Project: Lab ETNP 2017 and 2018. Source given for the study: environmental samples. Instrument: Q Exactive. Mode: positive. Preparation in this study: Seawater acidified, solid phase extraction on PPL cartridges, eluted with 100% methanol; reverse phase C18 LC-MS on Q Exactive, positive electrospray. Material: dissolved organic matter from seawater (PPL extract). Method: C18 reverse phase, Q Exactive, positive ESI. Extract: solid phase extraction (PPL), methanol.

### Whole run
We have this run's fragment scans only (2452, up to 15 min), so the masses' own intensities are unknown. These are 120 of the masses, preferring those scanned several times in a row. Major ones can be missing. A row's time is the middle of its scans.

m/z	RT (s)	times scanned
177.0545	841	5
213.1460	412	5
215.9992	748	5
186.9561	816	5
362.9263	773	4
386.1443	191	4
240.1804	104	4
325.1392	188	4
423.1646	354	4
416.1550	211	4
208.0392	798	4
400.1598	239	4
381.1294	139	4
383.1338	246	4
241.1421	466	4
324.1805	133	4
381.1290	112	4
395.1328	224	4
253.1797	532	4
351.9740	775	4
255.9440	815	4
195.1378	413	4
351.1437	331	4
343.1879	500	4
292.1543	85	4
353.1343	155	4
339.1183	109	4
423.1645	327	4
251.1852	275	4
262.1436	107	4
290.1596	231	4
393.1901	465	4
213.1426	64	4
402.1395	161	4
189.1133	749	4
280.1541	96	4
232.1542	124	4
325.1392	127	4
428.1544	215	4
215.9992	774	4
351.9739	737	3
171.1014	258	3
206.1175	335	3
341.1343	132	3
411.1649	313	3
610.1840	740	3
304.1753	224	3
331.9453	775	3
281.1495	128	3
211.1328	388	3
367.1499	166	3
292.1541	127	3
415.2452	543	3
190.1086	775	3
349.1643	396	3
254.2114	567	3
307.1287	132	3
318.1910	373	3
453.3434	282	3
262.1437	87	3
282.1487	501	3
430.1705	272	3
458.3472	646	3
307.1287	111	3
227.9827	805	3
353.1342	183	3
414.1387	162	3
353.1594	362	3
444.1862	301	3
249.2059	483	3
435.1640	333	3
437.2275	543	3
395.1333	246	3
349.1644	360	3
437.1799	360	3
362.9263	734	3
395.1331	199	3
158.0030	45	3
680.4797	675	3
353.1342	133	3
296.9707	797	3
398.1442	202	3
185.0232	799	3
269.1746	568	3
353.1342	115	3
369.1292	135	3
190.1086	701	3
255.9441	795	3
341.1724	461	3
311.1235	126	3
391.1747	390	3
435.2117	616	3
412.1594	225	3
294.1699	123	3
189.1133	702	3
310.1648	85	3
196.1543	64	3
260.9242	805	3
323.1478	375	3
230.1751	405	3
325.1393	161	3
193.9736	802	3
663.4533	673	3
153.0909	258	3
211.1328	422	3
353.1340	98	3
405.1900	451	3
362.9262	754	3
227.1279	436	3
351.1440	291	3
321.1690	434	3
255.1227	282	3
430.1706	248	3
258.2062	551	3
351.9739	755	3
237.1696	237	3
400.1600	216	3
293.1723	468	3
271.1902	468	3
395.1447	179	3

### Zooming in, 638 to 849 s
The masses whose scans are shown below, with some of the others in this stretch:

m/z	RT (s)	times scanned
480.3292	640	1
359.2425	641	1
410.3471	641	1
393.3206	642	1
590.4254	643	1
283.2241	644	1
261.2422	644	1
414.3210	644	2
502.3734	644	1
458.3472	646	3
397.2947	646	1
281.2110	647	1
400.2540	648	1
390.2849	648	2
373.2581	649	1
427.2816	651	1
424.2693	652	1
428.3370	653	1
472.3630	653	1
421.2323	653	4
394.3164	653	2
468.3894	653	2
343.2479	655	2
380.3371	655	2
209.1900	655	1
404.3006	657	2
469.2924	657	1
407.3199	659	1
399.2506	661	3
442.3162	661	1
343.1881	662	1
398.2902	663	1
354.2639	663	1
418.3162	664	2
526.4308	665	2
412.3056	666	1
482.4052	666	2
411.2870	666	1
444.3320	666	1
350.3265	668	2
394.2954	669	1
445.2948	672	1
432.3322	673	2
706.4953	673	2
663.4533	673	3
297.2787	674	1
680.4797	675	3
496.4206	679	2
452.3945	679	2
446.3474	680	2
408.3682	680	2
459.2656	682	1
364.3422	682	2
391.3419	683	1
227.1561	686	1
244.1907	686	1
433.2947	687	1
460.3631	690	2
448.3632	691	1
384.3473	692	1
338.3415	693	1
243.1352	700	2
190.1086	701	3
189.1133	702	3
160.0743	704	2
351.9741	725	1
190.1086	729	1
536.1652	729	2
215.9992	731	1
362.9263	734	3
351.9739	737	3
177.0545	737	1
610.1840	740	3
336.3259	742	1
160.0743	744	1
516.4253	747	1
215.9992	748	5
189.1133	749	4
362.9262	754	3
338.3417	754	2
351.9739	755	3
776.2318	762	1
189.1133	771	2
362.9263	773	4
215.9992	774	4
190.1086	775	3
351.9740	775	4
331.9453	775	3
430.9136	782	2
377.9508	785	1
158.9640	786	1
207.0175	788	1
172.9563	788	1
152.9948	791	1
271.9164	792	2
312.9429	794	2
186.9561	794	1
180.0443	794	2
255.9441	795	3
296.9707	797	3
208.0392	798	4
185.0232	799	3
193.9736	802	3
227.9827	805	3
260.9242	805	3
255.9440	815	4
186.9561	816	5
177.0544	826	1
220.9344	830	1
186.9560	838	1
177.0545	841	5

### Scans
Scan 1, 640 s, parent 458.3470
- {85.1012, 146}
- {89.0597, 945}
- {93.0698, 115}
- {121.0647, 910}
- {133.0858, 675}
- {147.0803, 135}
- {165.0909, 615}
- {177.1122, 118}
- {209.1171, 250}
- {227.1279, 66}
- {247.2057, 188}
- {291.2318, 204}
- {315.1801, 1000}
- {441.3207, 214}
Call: C25H48NO6+; most likely C25H44O6 as [M+NH4]+. No structure assigned. Confidence 1.00.
Annotated peaks:
- m/z 441.3207 C25H45O6+
- m/z 315.1801 C16H27O6+
- m/z 247.2057 C17H27O+
- m/z 227.1279 C12H19O4+
- m/z 209.1171 C12H17O3+
- m/z 165.0909 C10H13O2+
- m/z 147.0803 C10H11O+
- m/z 121.0647 C8H9O+
- m/z 93.0698 C7H9+
- m/z 85.1012 C6H13+
Ranked candidates for C25H44O6 [M+NH4]+:
- CCCCCCC(C)(C)c1ccc(OCCOCCOCCOCCOCCO)cc1, p=0.28
- CCCCCCCCCc1ccc(OCCOCCOCCOCCOCCO)cc1, p=0.14
- not listed, p=0.58

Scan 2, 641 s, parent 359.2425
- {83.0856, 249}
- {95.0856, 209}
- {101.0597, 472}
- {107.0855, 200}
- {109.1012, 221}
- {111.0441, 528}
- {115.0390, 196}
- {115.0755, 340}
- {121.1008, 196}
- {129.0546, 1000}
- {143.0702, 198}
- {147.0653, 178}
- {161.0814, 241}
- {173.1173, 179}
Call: C19H35O6+; most likely C19H34O6 as [M+H]+. No structure assigned. Confidence 0.93. Likely class: Fatty Acyls.
Annotated peaks:
- m/z 173.1173 C9H17O3+
- m/z 161.0814 C7H13O4+
- m/z 147.0653 C6H11O4+
- m/z 143.0702 C7H11O3+
- m/z 129.0546 C6H9O3+
- m/z 121.1008 C9H13+
- m/z 115.0755 C6H11O2+
- m/z 115.0390 C5H7O3+
- m/z 111.0441 C6H7O2+
- m/z 109.1012 C8H13+
- m/z 107.0855 C8H11+
- m/z 101.0597 C5H9O2+
- m/z 95.0856 C7H11+
- m/z 83.0856 C6H11+

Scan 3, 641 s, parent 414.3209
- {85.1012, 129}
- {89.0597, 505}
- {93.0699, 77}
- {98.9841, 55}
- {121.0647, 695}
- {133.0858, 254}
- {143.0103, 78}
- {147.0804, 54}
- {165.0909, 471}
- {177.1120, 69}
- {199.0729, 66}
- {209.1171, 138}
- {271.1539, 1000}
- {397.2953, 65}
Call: C23H44NO5+; most likely C23H40O5 as [M+NH4]+. No structure assigned. Confidence 0.99.
Annotated peaks:
- m/z 397.2953 C23H41O5+
- m/z 271.1539 C14H23O5+
- m/z 209.1171 C12H17O3+
- m/z 165.0909 C10H13O2+
- m/z 147.0804 C10H11O+
- m/z 121.0647 C8H9O+
- m/z 93.0699 C7H9+
- m/z 85.1012 C6H13+

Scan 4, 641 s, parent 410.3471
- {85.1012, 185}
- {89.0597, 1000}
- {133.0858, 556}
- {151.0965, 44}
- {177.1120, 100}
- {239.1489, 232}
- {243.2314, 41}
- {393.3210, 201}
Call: [M+NH4]+ of C21H44O6; a weak lead is 2-[2-[2-[2-(2-undecoxyethoxy)ethoxy]ethoxy]ethoxy]ethanol, CCCCCCCCCCCOCCOCCOCCOCCOCCO or something close to it. Confidence 0.66. Likely class: Organooxygen compounds.
Annotated peaks:
- m/z 393.3210 C21H45O6+
- m/z 239.1489 C10H23O6+
- m/z 151.0965 C6H15O4+
- m/z 85.1012 C6H13+

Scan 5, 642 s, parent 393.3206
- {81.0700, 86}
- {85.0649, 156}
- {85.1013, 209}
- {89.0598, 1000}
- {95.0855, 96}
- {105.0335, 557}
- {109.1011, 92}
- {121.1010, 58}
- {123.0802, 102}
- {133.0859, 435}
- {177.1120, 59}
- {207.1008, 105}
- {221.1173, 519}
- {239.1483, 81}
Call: Comes out with scan 4, and the two masses fit one molecule, C21H44O6, as [M+NH4]+ there and [M+H]+ here. The ion is then C21H45O6+.
Annotated peaks:
- m/z 239.1483 C10H23O6+
- m/z 123.0802 C8H11O+
- m/z 121.1010 C9H13+
- m/z 109.1011 C8H13+
- m/z 105.0335 C7H5O+
- m/z 95.0855 C7H11+
- m/z 85.1013 C6H13+
- m/z 85.0649 C5H9O+
- m/z 81.0700 C6H9+

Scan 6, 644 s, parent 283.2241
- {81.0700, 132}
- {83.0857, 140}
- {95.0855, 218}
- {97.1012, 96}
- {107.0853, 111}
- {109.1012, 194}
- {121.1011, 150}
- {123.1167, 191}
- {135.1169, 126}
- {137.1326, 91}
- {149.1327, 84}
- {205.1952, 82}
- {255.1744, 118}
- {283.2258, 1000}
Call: C15H32NaO3+; most likely C15H32O3 as [M+Na]+. No structure assigned. This ion alone may not settle the call. Confidence 0.91.
Annotated peaks:
- m/z 283.2258 C15H32NaO3+ precursor
- m/z 205.1952 C15H25+
- m/z 149.1327 C11H17+
- m/z 137.1326 C10H17+
- m/z 135.1169 C10H15+
- m/z 123.1167 C9H15+
- m/z 121.1011 C9H13+
- m/z 109.1012 C8H13+
- m/z 107.0853 C8H11+
- m/z 97.1012 C7H13+
- m/z 95.0855 C7H11+
- m/z 83.0857 C6H11+
- m/z 81.0700 C6H9+

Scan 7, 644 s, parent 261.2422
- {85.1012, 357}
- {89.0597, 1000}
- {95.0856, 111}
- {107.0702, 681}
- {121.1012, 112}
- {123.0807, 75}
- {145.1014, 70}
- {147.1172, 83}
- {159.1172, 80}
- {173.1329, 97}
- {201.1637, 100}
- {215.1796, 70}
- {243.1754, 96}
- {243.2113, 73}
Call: Comes out with scan 6, and the two masses fit one molecule, C15H32O3, as [M+Na]+ there and [M+H]+ here. [M+H]+ of C15H32O3; a weak lead is 2-(2-undecoxyethoxy)ethanol, CCCCCCCCCCCOCCOCCO or something close to it. Confidence 0.50.
Annotated peaks:
- m/z 121.1012 C9H13+
- m/z 107.0702 C4H11O3+
- m/z 95.0856 C7H11+
- m/z 85.1012 C6H13+
Ranked candidates for C15H32O3 [M+H]+:
- 2-(2-undecoxyethoxy)ethanol, CCCCCCCCCCCOCCOCCO, p=0.24
- not listed, p=0.76

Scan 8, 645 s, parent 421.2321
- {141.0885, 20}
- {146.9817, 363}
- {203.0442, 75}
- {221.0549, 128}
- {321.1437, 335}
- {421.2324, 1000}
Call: C18H39NaO7P+; most likely C18H39O7P as [M+Na]+. No structure assigned. Confidence 1.00.
Annotated peaks:
- m/z 421.2324 C18H39NaO7P+ precursor
- m/z 321.1437 C12H27NaO6P+
- m/z 221.0549 C6H15NaO5P+
- m/z 203.0442 C6H13NaO4P+
- m/z 146.9817 C2H5NaO4P+
- m/z 141.0885 C6H14NaO2+
Ranked candidates for C18H39O7P [M+Na]+:
- Tri(butoxyethyl)phosphate, CCCCOCCOP(=O)(OCCOCCCC)OCCOCCCC, p=0.17
- not listed, p=0.83

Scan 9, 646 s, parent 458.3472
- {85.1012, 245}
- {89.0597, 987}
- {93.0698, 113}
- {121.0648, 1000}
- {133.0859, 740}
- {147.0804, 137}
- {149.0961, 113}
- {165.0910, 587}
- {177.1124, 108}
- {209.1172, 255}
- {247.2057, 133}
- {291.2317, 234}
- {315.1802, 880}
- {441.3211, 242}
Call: C25H48NO6+; most likely C25H44O6 as [M+NH4]+. No structure assigned. Confidence 1.00.
Annotated peaks:
- m/z 441.3211 C25H45O6+
- m/z 315.1802 C16H27O6+
- m/z 247.2057 C17H27O+
- m/z 209.1172 C12H17O3+
- m/z 165.0910 C10H13O2+
- m/z 149.0961 C10H13O+
- m/z 147.0804 C10H11O+
- m/z 121.0648 C8H9O+
- m/z 93.0698 C7H9+
- m/z 85.1012 C6H13+
Ranked candidates for C25H44O6 [M+NH4]+:
- CCCCCCC(C)(C)c1ccc(OCCOCCOCCOCCOCCO)cc1, p=0.28
- CCCCCCCCCc1ccc(OCCOCCOCCOCCOCCO)cc1, p=0.14
- not listed, p=0.58

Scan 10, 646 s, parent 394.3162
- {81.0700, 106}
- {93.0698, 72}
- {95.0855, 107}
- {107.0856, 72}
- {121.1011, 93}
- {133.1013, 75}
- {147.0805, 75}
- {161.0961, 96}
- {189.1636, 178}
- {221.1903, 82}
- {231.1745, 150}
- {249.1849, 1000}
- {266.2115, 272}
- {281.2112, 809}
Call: Composition C20H44NO6+; not identified further. This scan alone may not settle the call. Some main peaks are unassigned, so the spectrum may be mixed.

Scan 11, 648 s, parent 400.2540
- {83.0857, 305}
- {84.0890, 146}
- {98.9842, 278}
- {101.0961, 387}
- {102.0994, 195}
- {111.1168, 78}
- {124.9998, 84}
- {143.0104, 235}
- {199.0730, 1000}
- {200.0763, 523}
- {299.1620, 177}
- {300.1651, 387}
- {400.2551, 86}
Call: Likely Tri(butoxyethyl)phosphate, CCCCOCCOP(=O)(OCCOCCCC)OCCOCCCC (C18H39O7P, [M+H]+). What was isolated is the M+1 isotope of that ion. Confidence 0.83.

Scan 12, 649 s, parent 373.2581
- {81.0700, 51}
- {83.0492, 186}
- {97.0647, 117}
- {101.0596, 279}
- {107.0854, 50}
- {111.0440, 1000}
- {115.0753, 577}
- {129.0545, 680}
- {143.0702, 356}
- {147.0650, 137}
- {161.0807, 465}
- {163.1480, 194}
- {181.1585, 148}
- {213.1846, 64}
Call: C20H37O6+; most likely C20H36O6 as [M+H]+. No structure assigned. Confidence 1.00.
Annotated peaks:
- m/z 213.1846 C13H25O2+
- m/z 181.1585 C12H21O+
- m/z 163.1480 C12H19+
- m/z 161.0807 C7H13O4+
- m/z 147.0650 C6H11O4+
- m/z 143.0702 C7H11O3+
- m/z 129.0545 C6H9O3+
- m/z 115.0753 C6H11O2+
- m/z 111.0440 C6H7O2+
- m/z 107.0854 C8H11+
- m/z 101.0596 C5H9O2+
- m/z 97.0647 C6H9O+
- m/z 83.0492 C5H7O+
- m/z 81.0700 C6H9+

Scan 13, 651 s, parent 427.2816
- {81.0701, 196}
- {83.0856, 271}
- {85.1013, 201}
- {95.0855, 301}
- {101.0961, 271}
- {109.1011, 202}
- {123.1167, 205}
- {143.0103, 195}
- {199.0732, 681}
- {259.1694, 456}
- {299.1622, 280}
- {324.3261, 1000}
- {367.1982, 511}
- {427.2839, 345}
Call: Fragments with one fitting formula: 123.1167 C9H15+, 109.1011 C8H13+, 101.0961 C6H13O+, 95.0855 C7H11+, 85.1013 C6H13+, 83.0856 C6H11+, 81.0701 C6H9+. No formula scored well. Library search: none.

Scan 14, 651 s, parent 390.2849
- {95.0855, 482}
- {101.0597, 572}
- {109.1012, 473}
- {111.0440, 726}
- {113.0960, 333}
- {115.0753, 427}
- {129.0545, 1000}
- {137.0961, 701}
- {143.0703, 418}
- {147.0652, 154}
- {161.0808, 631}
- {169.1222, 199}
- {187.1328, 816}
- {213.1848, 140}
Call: Appears at about the same time as scan 12, and the two masses fit one molecule, C20H36O6, as [M+H]+ there and [M+NH4]+ here. That would make the ion C20H40NO6+.
Annotated peaks:
- m/z 213.1848 C13H25O2+
- m/z 187.1328 C10H19O3+
- m/z 169.1222 C10H17O2+
- m/z 161.0808 C7H13O4+
- m/z 147.0652 C6H11O4+
- m/z 143.0703 C7H11O3+
- m/z 137.0961 C9H13O+
- m/z 129.0545 C6H9O3+
- m/z 115.0753 C6H11O2+
- m/z 113.0960 C7H13O+
- m/z 111.0440 C6H7O2+
- m/z 109.1012 C8H13+
- m/z 101.0597 C5H9O2+
- m/z 95.0855 C7H11+

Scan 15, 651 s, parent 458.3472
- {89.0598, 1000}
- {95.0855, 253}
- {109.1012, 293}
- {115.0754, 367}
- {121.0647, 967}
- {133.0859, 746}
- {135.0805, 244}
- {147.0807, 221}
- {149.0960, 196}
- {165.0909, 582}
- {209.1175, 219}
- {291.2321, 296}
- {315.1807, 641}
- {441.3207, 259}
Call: Composition C25H48NO6+; not identified further. Confidence 1.00.
Annotated peaks:
- m/z 441.3207 C25H45O6+
- m/z 315.1807 C16H27O6+
- m/z 209.1175 C12H17O3+
- m/z 165.0909 C10H13O2+
- m/z 149.0960 C10H13O+
- m/z 147.0807 C10H11O+
- m/z 135.0805 C9H11O+
- m/z 121.0647 C8H9O+
- m/z 115.0754 C6H11O2+
- m/z 109.1012 C8H13+
- m/z 95.0855 C7H11+

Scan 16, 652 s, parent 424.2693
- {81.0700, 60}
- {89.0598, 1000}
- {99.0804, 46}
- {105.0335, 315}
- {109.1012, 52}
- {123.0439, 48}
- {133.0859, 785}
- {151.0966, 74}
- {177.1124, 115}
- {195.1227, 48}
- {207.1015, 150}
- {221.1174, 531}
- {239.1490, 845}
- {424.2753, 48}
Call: Tentative composition C23H38NO6+. Confidence 0.85.
Annotated peaks:
- m/z 239.1490 C10H23O6+
- m/z 221.1174 C13H17O3+
- m/z 207.1015 C12H15O3+
- m/z 195.1227 C8H19O5+
- m/z 151.0966 C6H15O4+
- m/z 123.0439 C7H7O2+
- m/z 109.1012 C8H13+
- m/z 105.0335 C7H5O+
- m/z 99.0804 C6H11O+
- m/z 81.0700 C6H9+

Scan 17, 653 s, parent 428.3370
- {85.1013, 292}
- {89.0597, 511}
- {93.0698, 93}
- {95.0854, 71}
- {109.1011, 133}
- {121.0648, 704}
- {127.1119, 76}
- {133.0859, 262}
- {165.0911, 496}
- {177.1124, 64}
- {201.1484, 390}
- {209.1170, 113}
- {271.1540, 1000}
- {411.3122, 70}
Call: C24H46NO5+; most likely C24H42O5 as [M+NH4]+. No structure assigned. Confidence 0.98.
Annotated peaks:
- m/z 271.1540 C14H23O5+
- m/z 209.1170 C12H17O3+
- m/z 201.1484 C11H21O3+
- m/z 165.0911 C10H13O2+
- m/z 127.1119 C8H15O+
- m/z 121.0648 C8H9O+
- m/z 109.1011 C8H13+
- m/z 95.0854 C7H11+
- m/z 93.0698 C7H9+
- m/z 85.1013 C6H13+

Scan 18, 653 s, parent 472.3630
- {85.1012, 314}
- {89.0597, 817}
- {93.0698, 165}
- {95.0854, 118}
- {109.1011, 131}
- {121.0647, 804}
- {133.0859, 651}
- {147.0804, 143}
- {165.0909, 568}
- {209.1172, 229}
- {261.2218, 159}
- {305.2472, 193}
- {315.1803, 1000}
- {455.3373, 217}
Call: Composition C26H50NO6+; not identified further. Confidence 1.00. Likely class: Benzene and substituted derivatives.
Annotated peaks:
- m/z 455.3373 C26H47O6+
- m/z 315.1803 C16H27O6+
- m/z 209.1172 C12H17O3+
- m/z 165.0909 C10H13O2+
- m/z 147.0804 C10H11O+
- m/z 121.0647 C8H9O+
- m/z 109.1011 C8H13+
- m/z 95.0854 C7H11+
- m/z 93.0698 C7H9+
- m/z 85.1012 C6H13+

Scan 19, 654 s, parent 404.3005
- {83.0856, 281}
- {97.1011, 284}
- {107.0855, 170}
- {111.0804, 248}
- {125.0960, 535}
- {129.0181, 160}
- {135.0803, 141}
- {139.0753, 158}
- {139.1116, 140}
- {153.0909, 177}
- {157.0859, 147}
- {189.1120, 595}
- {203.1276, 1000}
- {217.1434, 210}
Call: Composition C21H42NO6+; not identified further. Confidence 0.98.
Annotated peaks:
- m/z 217.1434 C11H21O4+
- m/z 203.1276 C10H19O4+
- m/z 189.1120 C9H17O4+
- m/z 157.0859 C8H13O3+
- m/z 153.0909 C9H13O2+
- m/z 139.1116 C9H15O+
- m/z 139.0753 C8H11O2+
- m/z 135.0803 C9H11O+
- m/z 129.0181 C5H5O4+
- m/z 125.0960 C8H13O+
- m/z 111.0804 C7H11O+
- m/z 107.0855 C8H11+
- m/z 97.1011 C7H13+
- m/z 83.0856 C6H11+

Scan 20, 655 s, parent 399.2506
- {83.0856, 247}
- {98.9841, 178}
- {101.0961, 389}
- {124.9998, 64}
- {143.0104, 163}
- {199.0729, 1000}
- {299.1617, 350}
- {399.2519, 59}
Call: Tri(butoxyethyl)phosphate, C18H39O7P, [M+H]+, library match (level 2). SMILES CCCCOCCOP(=O)(OCCOCCCC)OCCOCCCC.
Annotated peaks:
- m/z 399.2519 C18H40O7P+ precursor
- m/z 299.1617 C12H28O6P+ (*OP(=O)(OCCOCCCC)OCCOCCCC)
- m/z 199.0729 C6H16O5P+
- m/z 143.0104 C2H8O5P+
- m/z 124.9998 C2H6O4P+
- m/z 101.0961 C6H13O+ (*CCOCCCC)
- m/z 98.9841 H4O4P+
- m/z 83.0856 C6H11+

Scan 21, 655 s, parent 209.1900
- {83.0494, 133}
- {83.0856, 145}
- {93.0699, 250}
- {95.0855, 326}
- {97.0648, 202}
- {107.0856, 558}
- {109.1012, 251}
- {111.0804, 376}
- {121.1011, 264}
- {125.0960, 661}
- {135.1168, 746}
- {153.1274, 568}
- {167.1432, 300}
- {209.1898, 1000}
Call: Composition C14H25O+; not identified further. Confidence 1.00.
Annotated peaks:
- m/z 209.1898 C14H25O+ precursor
- m/z 167.1432 C11H19O+
- m/z 153.1274 C10H17O+
- m/z 135.1168 C10H15+
- m/z 125.0960 C8H13O+
- m/z 121.1011 C9H13+
- m/z 111.0804 C7H11O+
- m/z 109.1012 C8H13+
- m/z 107.0856 C8H11+
- m/z 97.0648 C6H9O+
- m/z 95.0855 C7H11+
- m/z 93.0699 C7H9+
- m/z 83.0856 C6H11+
- m/z 83.0494 C5H7O+

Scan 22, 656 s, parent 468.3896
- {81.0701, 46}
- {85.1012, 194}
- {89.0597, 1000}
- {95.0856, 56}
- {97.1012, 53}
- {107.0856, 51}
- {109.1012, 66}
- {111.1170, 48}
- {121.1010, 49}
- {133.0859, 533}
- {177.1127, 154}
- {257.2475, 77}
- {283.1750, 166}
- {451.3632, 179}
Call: C24H54NO7+; most likely C24H50O7 as [M+NH4]+. No structure assigned. Confidence 0.79.
Annotated peaks:
- m/z 451.3632 C24H51O7+
- m/z 283.1750 C12H27O7+
- m/z 257.2475 C16H33O2+
- m/z 121.1010 C9H13+
- m/z 111.1170 C8H15+
- m/z 109.1012 C8H13+
- m/z 107.0856 C8H11+
- m/z 97.1012 C7H13+
- m/z 95.0856 C7H11+
- m/z 85.1012 C6H13+
- m/z 81.0701 C6H9+
Ranked candidates for C24H50O7 [M+NH4]+:
- Hexaethylene glycol monododecyl ether, CCCCCCCCCCCCOCCOCCOCCOCCOCCOCCO, p=0.38
- CCCCCCCCCCC(C)OCCOCCOCCOCCOCCOCCO (in silico), p=0.05
- not listed, p=0.57

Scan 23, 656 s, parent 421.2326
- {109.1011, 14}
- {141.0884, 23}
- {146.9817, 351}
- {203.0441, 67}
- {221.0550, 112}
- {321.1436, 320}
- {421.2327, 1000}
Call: C18H39NaO7P+; most likely C18H39O7P as [M+Na]+. No structure assigned. Confidence 0.99. Likely class: Organic phosphoric acids and derivatives.
Annotated peaks:
- m/z 421.2327 C18H39NaO7P+ precursor
- m/z 321.1436 C12H27NaO6P+
- m/z 221.0550 C6H15NaO5P+
- m/z 203.0441 C6H13NaO4P+
- m/z 146.9817 C2H5NaO4P+
- m/z 141.0884 C6H14NaO2+
- m/z 109.1011 C8H13+
Ranked candidates for C18H39O7P [M+Na]+:
- Tri(butoxyethyl)phosphate, CCCCOCCOP(=O)(OCCOCCCC)OCCOCCCC, p=0.17
- not listed, p=0.83

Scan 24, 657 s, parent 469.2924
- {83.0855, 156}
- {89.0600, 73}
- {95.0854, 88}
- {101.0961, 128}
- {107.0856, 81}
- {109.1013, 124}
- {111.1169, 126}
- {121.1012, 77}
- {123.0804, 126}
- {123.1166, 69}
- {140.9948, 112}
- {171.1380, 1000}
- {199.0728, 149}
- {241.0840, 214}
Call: Tentative composition C27H42NaO5+. This ion alone may not settle the call. Confidence 0.70.
Annotated peaks:
- m/z 241.0840 C13H14NaO3+
- m/z 199.0728 C11H12NaO2+
- m/z 171.1380 C10H19O2+
- m/z 123.1166 C9H15+
- m/z 123.0804 C8H11O+
- m/z 121.1012 C9H13+
- m/z 111.1169 C8H15+
- m/z 109.1013 C8H13+
- m/z 107.0856 C8H11+
- m/z 101.0961 C6H13O+
- m/z 95.0854 C7H11+
- m/z 83.0855 C6H11+

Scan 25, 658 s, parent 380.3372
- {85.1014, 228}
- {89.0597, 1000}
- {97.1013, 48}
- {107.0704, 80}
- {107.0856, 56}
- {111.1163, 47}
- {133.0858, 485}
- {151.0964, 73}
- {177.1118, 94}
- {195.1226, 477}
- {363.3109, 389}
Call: [M+NH4]+ of C20H42O5; probably 3,6,9,12-Tetraoxatetracosan-1-ol, CCCCCCCCCCCCOCCOCCOCCOCCO or a near isomer. Confidence 0.82.
Annotated peaks:
- m/z 363.3109 C20H43O5+
- m/z 195.1226 C8H19O5+
- m/z 151.0964 C6H15O4+
- m/z 111.1163 C8H15+
- m/z 107.0856 C8H11+
- m/z 107.0704 C4H11O3+
- m/z 97.1013 C7H13+
- m/z 85.1014 C6H13+

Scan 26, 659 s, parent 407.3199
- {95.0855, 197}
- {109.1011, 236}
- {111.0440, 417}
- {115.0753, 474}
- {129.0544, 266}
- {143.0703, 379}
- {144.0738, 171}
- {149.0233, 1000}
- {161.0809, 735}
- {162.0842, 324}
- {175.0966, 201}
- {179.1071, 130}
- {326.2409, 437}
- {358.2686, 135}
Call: Fragments with one fitting formula: 161.0809 C7H13O4+, 143.0703 C7H11O3+, 129.0544 C6H9O3+, 115.0753 C6H11O2+, 111.0440 C6H7O2+, 109.1011 C8H13+, 95.0855 C7H11+. No formula scored well. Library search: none.

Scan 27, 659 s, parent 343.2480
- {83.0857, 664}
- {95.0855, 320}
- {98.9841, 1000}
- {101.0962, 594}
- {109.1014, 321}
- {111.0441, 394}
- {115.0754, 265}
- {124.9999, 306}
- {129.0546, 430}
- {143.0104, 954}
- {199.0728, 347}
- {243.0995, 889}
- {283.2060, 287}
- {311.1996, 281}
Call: C19H35O5+; most likely C19H34O5 as [M+H]+. No structure assigned. This scan alone may not settle the call. Confidence 0.80.
Annotated peaks:
- m/z 129.0546 C6H9O3+
- m/z 115.0754 C6H11O2+
- m/z 111.0441 C6H7O2+
- m/z 109.1014 C8H13+
- m/z 101.0962 C6H13O+
- m/z 95.0855 C7H11+
- m/z 83.0857 C6H11+

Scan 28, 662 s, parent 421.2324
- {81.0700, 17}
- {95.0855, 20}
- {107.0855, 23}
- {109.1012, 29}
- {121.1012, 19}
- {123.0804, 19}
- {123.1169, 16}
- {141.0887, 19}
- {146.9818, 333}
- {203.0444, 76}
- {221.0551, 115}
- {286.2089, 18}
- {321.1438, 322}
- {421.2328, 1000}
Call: C18H39NaO7P+; most likely C18H39O7P as [M+Na]+. No structure assigned. Confidence 0.96.
Annotated peaks:
- m/z 421.2328 C18H39NaO7P+ precursor
- m/z 321.1438 C12H27NaO6P+
- m/z 221.0551 C6H15NaO5P+
- m/z 203.0444 C6H13NaO4P+
- m/z 146.9818 C2H5NaO4P+
- m/z 141.0887 C6H14NaO2+
- m/z 123.1169 C9H15+
- m/z 123.0804 C8H11O+
- m/z 121.1012 C9H13+
- m/z 109.1012 C8H13+
- m/z 107.0855 C8H11+
- m/z 95.0855 C7H11+
- m/z 81.0700 C6H9+
Ranked candidates for C18H39O7P [M+Na]+:
- Tri(butoxyethyl)phosphate, CCCCOCCOP(=O)(OCCOCCCC)OCCOCCCC, p=0.17
- not listed, p=0.83

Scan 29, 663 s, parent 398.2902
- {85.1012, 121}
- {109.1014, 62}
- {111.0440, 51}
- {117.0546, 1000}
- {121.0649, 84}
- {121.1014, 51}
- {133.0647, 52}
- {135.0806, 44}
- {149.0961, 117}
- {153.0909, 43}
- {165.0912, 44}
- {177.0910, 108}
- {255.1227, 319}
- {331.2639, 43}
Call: Composition C22H40NO5+; not identified further. Confidence 1.00.
Annotated peaks:
- m/z 255.1227 C13H19O5+
- m/z 177.0910 C11H13O2+
- m/z 165.0912 C10H13O2+
- m/z 153.0909 C9H13O2+
- m/z 149.0961 C10H13O+
- m/z 135.0806 C9H11O+
- m/z 133.0647 C9H9O+
- m/z 121.1014 C9H13+
- m/z 121.0649 C8H9O+
- m/z 117.0546 C5H9O3+
- m/z 111.0440 C6H7O2+
- m/z 109.1014 C8H13+
- m/z 85.1012 C6H13+

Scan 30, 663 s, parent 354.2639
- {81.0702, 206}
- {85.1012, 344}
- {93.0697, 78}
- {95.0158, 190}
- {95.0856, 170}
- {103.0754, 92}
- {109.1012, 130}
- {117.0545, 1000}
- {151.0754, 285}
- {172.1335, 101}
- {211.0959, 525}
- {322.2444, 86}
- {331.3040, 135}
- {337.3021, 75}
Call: C20H36NO4+; most likely C20H32O4 as [M+NH4]+. No structure assigned. Confidence 0.89.
Annotated peaks:
- m/z 211.0959 C11H15O4+
- m/z 172.1335 C9H18NO2+
- m/z 151.0754 C9H11O2+
- m/z 117.0545 C5H9O3+
- m/z 109.1012 C8H13+
- m/z 103.0754 C5H11O2+
- m/z 95.0856 C7H11+
- m/z 93.0697 C7H9+
- m/z 85.1012 C6H13+
- m/z 81.0702 C6H9+

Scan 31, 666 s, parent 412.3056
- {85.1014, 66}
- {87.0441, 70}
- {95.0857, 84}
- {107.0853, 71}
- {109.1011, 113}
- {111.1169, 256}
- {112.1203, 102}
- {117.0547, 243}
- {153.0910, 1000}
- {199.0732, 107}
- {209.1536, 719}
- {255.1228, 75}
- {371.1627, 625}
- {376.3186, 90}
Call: Tentative composition C23H42NO5+. Confidence 0.78.
Annotated peaks:
- m/z 255.1228 C13H19O5+
- m/z 209.1536 C13H21O2+
- m/z 153.0910 C9H13O2+
- m/z 117.0547 C5H9O3+
- m/z 111.1169 C8H15+
- m/z 109.1011 C8H13+
- m/z 107.0853 C8H11+
- m/z 95.0857 C7H11+
- m/z 87.0441 C4H7O2+
- m/z 85.1014 C6H13+

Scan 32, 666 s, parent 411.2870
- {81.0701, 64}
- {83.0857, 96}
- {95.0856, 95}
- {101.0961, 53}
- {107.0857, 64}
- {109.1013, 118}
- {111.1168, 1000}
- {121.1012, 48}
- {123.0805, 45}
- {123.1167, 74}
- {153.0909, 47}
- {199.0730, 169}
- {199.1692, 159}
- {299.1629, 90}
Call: Fragments with one fitting formula: 123.1167 C9H15+, 111.1168 C8H15+, 109.1013 C8H13+, 107.0857 C8H11+, 101.0961 C6H13O+, 95.0856 C7H11+, 83.0857 C6H11+, 81.0701 C6H9+. Ranked ion formulas (unconfirmed): C20H44O6P+ 0.25. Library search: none.

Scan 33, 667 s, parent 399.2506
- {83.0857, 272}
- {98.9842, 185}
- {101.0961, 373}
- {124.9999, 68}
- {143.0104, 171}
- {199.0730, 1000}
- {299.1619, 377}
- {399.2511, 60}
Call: Putatively Tri(butoxyethyl)phosphate (C18H39O7P, [M+H]+): CCCCOCCOP(=O)(OCCOCCCC)OCCOCCCC Regioisomers cannot be ruled out by MS2.
Annotated peaks:
- m/z 399.2511 C18H40O7P+ precursor
- m/z 299.1619 C12H28O6P+ (*OP(=O)(OCCOCCCC)OCCOCCCC)
- m/z 199.0730 C6H16O5P+
- m/z 143.0104 C2H8O5P+
- m/z 124.9999 C2H6O4P+
- m/z 101.0961 C6H13O+ (*CCOCCCC)
- m/z 98.9842 H4O4P+
- m/z 83.0857 C6H11+

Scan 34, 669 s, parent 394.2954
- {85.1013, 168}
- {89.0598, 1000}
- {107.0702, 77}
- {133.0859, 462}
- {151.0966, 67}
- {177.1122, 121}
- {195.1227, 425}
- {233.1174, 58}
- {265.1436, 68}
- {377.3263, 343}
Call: Tentative composition C23H40NO4+. Confidence 0.55.
Annotated peaks:
- m/z 265.1436 C15H21O4+
- m/z 151.0966 C6H15O4+
- m/z 107.0702 C4H11O3+
- m/z 85.1013 C6H13+

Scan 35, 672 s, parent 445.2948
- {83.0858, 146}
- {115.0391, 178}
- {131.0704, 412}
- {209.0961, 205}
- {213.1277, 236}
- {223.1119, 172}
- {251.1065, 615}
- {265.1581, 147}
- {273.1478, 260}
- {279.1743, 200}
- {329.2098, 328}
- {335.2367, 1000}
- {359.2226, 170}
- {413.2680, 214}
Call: Tentative composition C27H41O5+. Confidence 0.57.
Annotated peaks:
- m/z 413.2680 C26H37O4+
- m/z 359.2226 C22H31O4+
- m/z 335.2367 C24H31O+
- m/z 273.1478 C17H21O3+
- m/z 223.1119 C16H15O+
- m/z 213.1277 C15H17O+
- m/z 209.0961 C15H13O+
- m/z 131.0704 C6H11O3+
- m/z 115.0391 C5H7O3+
- m/z 83.0858 C6H11+

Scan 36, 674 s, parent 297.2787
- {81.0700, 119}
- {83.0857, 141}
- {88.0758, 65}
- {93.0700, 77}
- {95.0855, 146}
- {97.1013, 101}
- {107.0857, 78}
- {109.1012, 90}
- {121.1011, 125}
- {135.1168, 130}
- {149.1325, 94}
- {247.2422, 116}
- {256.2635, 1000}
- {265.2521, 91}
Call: Composition C19H37O2+; not identified further. Some main peaks are unassigned, so the spectrum may be mixed.

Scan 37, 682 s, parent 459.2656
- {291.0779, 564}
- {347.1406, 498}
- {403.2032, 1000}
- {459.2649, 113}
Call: Tentative composition C27H40O4P+. Confidence 0.54.
Annotated peaks:
- m/z 459.2649 C27H40O4P+ precursor
- m/z 403.2032 C23H32O4P+
- m/z 347.1406 C19H24O4P+
- m/z 291.0779 C15H16O4P+

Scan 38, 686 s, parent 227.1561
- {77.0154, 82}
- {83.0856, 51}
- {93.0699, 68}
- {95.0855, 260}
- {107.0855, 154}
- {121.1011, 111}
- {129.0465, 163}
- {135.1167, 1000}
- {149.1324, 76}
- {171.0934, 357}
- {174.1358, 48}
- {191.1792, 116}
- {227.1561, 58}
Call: Tentative composition C14H24Cl+. Confidence 0.66.
Annotated peaks:
- m/z 227.1561 C14H24Cl+ precursor
- m/z 191.1792 C14H23+
- m/z 171.0934 C10H16Cl+
- m/z 149.1324 C11H17+
- m/z 135.1167 C10H15+
- m/z 129.0465 C7H10Cl+
- m/z 121.1011 C9H13+
- m/z 107.0855 C8H11+
- m/z 95.0855 C7H11+
- m/z 93.0699 C7H9+
- m/z 83.0856 C6H11+
- m/z 77.0154 C3H6Cl+

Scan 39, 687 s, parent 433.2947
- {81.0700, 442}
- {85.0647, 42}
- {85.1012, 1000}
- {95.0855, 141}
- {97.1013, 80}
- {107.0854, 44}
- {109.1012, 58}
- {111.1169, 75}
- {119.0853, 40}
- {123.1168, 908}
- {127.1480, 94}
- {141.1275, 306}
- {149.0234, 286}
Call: Tentative composition C26H41O5+. Confidence 0.83.
Annotated peaks:
- m/z 149.0234 C8H5O3+
- m/z 141.1275 C9H17O+
- m/z 127.1480 C9H19+
- m/z 123.1168 C9H15+
- m/z 119.0853 C9H11+
- m/z 111.1169 C8H15+
- m/z 109.1012 C8H13+
- m/z 107.0854 C8H11+
- m/z 97.1013 C7H13+
- m/z 95.0855 C7H11+
- m/z 85.1012 C6H13+
- m/z 85.0647 C5H9O+
- m/z 81.0700 C6H9+

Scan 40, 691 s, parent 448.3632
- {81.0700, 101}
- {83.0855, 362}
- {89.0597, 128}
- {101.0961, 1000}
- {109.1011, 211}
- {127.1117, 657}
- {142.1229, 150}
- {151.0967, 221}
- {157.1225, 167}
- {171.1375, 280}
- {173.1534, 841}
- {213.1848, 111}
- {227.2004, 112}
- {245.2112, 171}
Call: C24H50NO6+; most likely C24H46O6 as [M+NH4]+. No structure assigned. Confidence 0.86.
Annotated peaks:
- m/z 245.2112 C14H29O3+
- m/z 227.2004 C14H27O2+
- m/z 213.1848 C13H25O2+
- m/z 173.1534 C10H21O2+
- m/z 171.1375 C10H19O2+
- m/z 157.1225 C9H17O2+
- m/z 151.0967 C6H15O4+
- m/z 127.1117 C8H15O+
- m/z 109.1011 C8H13+
- m/z 101.0961 C6H13O+
- m/z 83.0855 C6H11+
- m/z 81.0700 C6H9+

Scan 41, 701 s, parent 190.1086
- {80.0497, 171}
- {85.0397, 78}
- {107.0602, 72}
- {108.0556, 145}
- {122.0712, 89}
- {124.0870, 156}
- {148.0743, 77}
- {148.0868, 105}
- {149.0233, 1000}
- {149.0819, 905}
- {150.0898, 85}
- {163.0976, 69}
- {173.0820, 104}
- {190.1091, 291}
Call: Composition C9H12N5+; not identified further. Confidence 0.93.
Annotated peaks:
- m/z 190.1091 C9H12N5+ precursor
- m/z 173.0820 C9H9N4+
- m/z 163.0976 C8H11N4+
- m/z 149.0819 C7H9N4+
- m/z 148.0868 C8H10N3+
- m/z 124.0870 C6H10N3+
- m/z 122.0712 C6H8N3+
- m/z 108.0556 C5H6N3+
- m/z 107.0602 C6H7N2+
- m/z 80.0497 C5H6N+

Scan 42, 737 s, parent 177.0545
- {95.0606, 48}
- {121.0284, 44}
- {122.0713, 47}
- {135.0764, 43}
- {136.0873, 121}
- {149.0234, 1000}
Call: Neutral losses: C2H4 to 149.0234. Ranked ion formulas (unconfirmed): C10H9O3+ 0.69. If C10H9O3+: assigned ions: 149.0234 C8H5O3+, 121.0284 C7H5O2+. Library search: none.

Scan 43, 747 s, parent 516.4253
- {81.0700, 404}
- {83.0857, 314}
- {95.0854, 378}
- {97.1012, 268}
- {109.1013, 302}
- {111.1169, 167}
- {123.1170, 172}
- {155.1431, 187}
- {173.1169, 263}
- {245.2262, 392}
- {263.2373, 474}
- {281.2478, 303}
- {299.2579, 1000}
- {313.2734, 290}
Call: C29H58NO6+; most likely C29H54O6 as [M+NH4]+. No structure assigned. Confidence 0.97.
Annotated peaks:
- m/z 313.2734 C19H37O3+
- m/z 299.2579 C18H35O3+
- m/z 281.2478 C18H33O2+
- m/z 263.2373 C18H31O+
- m/z 245.2262 C18H29+
- m/z 173.1169 C9H17O3+
- m/z 155.1431 C10H19O+
- m/z 123.1170 C9H15+
- m/z 111.1169 C8H15+
- m/z 109.1013 C8H13+
- m/z 97.1012 C7H13+
- m/z 95.0854 C7H11+
- m/z 83.0857 C6H11+
- m/z 81.0700 C6H9+

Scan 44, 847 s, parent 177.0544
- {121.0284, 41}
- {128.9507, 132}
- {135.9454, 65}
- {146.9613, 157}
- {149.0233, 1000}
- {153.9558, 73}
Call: Tentatively Monoethyl phthalate, CCOC(=O)c1ccccc1C(=O)O (C10H10O4, [M+H-H2O]+). Confidence 0.56.
Annotated peaks:
- m/z 149.0233 C8H5O3+
- m/z 121.0284 C7H5O2+
Ranked candidates for C10H10O4 [M+H-H2O]+:
- Monoethyl phthalate, CCOC(=O)c1ccccc1C(=O)O, p=0.56
- not listed, p=0.44

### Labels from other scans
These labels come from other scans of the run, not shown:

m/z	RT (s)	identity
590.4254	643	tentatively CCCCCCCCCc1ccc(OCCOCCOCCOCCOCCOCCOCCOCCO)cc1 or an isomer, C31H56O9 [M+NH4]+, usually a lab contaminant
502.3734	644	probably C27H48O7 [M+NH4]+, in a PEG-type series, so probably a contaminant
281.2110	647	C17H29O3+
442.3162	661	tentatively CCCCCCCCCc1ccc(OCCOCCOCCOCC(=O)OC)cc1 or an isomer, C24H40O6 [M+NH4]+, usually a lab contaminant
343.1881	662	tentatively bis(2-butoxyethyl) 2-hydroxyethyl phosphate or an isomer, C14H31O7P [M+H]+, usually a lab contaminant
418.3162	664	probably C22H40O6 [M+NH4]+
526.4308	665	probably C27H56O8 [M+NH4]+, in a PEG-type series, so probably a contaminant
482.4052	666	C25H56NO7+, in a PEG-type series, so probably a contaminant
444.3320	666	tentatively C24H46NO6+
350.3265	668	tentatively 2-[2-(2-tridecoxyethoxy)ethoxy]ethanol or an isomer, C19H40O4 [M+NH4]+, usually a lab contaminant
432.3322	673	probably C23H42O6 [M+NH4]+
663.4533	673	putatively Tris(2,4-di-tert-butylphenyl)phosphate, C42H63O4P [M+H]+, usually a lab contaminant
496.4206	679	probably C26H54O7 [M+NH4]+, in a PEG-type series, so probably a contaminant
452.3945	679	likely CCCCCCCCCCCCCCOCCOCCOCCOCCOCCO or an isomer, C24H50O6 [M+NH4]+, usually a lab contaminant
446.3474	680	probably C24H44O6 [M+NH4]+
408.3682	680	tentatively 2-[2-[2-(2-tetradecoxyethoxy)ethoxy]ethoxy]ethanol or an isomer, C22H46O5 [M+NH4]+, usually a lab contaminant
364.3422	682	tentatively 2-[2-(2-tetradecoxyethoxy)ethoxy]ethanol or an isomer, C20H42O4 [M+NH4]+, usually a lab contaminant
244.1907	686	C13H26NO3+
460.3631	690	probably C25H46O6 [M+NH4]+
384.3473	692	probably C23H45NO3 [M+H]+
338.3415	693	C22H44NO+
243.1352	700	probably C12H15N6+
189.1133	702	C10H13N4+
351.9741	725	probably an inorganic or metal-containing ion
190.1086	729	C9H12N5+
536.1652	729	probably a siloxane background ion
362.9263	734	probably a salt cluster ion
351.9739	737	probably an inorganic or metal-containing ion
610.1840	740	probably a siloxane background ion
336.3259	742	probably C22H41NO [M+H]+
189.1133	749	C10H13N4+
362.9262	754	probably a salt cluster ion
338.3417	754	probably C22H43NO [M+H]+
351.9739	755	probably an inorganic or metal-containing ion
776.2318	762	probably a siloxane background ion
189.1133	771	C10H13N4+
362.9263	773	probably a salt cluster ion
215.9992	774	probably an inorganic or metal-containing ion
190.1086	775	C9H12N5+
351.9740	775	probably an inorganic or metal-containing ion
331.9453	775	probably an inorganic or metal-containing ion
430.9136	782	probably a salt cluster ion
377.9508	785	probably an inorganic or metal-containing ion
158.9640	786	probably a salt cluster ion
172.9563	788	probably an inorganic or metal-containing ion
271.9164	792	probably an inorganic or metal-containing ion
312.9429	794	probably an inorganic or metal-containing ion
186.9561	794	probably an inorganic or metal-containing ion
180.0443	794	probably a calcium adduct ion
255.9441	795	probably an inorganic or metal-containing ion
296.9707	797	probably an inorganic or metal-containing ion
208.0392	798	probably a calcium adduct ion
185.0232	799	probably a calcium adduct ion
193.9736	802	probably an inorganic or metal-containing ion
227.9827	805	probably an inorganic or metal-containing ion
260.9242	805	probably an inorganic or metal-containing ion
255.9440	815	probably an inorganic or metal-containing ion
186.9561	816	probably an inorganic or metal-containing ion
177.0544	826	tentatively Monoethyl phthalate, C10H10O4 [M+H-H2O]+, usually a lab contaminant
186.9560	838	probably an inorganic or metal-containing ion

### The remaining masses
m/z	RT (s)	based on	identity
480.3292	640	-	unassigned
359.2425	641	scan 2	probably C19H34O6 [M+H]+
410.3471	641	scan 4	tentatively 2-[2-[2-[2-(2-undecoxyethoxy)ethoxy]ethoxy]ethoxy]ethanol or an isomer, C21H44O6 [M+NH4]+, usually a lab contaminant
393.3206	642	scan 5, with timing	probably [M+H]+ of the molecule that gives 410.3471 (C21H44O6), usually a lab contaminant
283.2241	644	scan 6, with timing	probably [M+Na]+ of the molecule that gives 261.2422 (tentatively 2-(2-undecoxyethoxy)ethanol or an isomer), usually a lab contaminant
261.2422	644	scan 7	tentatively 2-(2-undecoxyethoxy)ethanol or an isomer, C15H32O3 [M+H]+, usually a lab contaminant
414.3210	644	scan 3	probably C23H40O5 [M+NH4]+, in a PEG-type series, so probably a contaminant
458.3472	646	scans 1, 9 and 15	probably C25H44O6 [M+NH4]+, in a PEG-type series, so probably a contaminant
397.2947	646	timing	probably [M+H]+ of the molecule that gives 414.3210 (C23H40O5), in a PEG-type series, so probably a contaminant
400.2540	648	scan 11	perhaps an isotope peak of C18H40O7P+
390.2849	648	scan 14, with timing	probably [M+NH4]+ of the molecule that gives 373.2581 (C20H36O6)
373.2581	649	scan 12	probably C20H36O6 [M+H]+
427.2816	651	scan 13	unassigned
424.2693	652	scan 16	tentatively C23H38NO6+
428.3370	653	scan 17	probably C24H42O5 [M+NH4]+
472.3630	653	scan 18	C26H50NO6+
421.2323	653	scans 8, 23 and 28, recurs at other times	probably C18H39O7P [M+Na]+ (perhaps background, or a peak's tail)
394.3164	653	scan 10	probably C20H44NO6+ (the spectrum may be mixed)
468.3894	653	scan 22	probably C24H50O7 [M+NH4]+
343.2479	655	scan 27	probably C19H34O5 [M+H]+
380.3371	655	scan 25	likely 3,6,9,12-Tetraoxatetracosan-1-ol or an isomer, C20H42O5 [M+NH4]+, usually a lab contaminant
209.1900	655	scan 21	C14H25O+
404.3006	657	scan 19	C21H42NO6+
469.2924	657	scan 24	tentatively C27H42NaO5+
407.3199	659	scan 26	unassigned
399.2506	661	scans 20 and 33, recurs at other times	putatively Tri(butoxyethyl)phosphate, C18H39O7P [M+H]+, usually a lab contaminant (perhaps background, or a peak's tail)
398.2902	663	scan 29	C22H40NO5+
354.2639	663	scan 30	probably C20H32O4 [M+NH4]+
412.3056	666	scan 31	tentatively C23H42NO5+
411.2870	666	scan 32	unassigned
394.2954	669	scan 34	tentatively C23H40NO4+
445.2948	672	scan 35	tentatively C27H41O5+
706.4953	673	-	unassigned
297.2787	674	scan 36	probably C19H37O2+ (the spectrum may be mixed)
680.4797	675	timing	probably [M+NH4]+ of the molecule that gives 663.4533 (putatively Tris(2,4-di-tert-butylphenyl)phosphate), usually a lab contaminant
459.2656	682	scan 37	tentatively C27H40O4P+
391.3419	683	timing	probably [M+H]+ of the molecule that gives 408.3682 (C22H46O5), usually a lab contaminant
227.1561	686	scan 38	tentatively C14H24Cl+
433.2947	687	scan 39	tentatively C26H41O5+
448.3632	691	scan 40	probably C24H46O6 [M+NH4]+
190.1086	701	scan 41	C9H12N5+
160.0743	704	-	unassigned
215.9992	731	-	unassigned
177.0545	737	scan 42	unassigned
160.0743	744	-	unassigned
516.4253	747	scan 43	probably C29H54O6 [M+NH4]+
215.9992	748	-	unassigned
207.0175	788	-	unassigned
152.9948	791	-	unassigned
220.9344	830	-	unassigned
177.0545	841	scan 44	tentatively Monoethyl phthalate, C10H10O4 [M+H-H2O]+, usually a lab contaminant

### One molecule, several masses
- At 641 s, 2 masses probably come from one molecule, tentatively 2-[2-[2-[2-(2-undecoxyethoxy)ethoxy]ethoxy]ethoxy]ethanol or an isomer (C21H44O6), usually a lab contaminant: 410.3471 [M+NH4]+ and 393.3206 [M+H]+.
- At 644 s, 2 masses probably come from one molecule, tentatively 2-(2-undecoxyethoxy)ethanol or an isomer (C15H32O3), usually a lab contaminant: 261.2422 [M+H]+ and 283.2241 [M+Na]+.
- At 644 s, 2 masses probably come from one molecule, C23H40O5, in a PEG-type series, so probably a contaminant: 414.3210 [M+NH4]+ and 397.2947 [M+H]+.
- At 649 s, 2 masses probably come from one molecule, C20H36O6: 373.2581 [M+H]+ and 390.2849 [M+NH4]+.
- At 673 s, 2 masses probably come from one molecule, putatively Tris(2,4-di-tert-butylphenyl)phosphate (C42H63O4P), usually a lab contaminant: 663.4533 [M+H]+ and 680.4797 [M+NH4]+.
- At 680 s, 2 masses probably come from one molecule, tentatively 2-[2-[2-(2-tetradecoxyethoxy)ethoxy]ethoxy]ethanol or an isomer (C22H46O5), usually a lab contaminant: 408.3682 [M+NH4]+ and 391.3419 [M+H]+.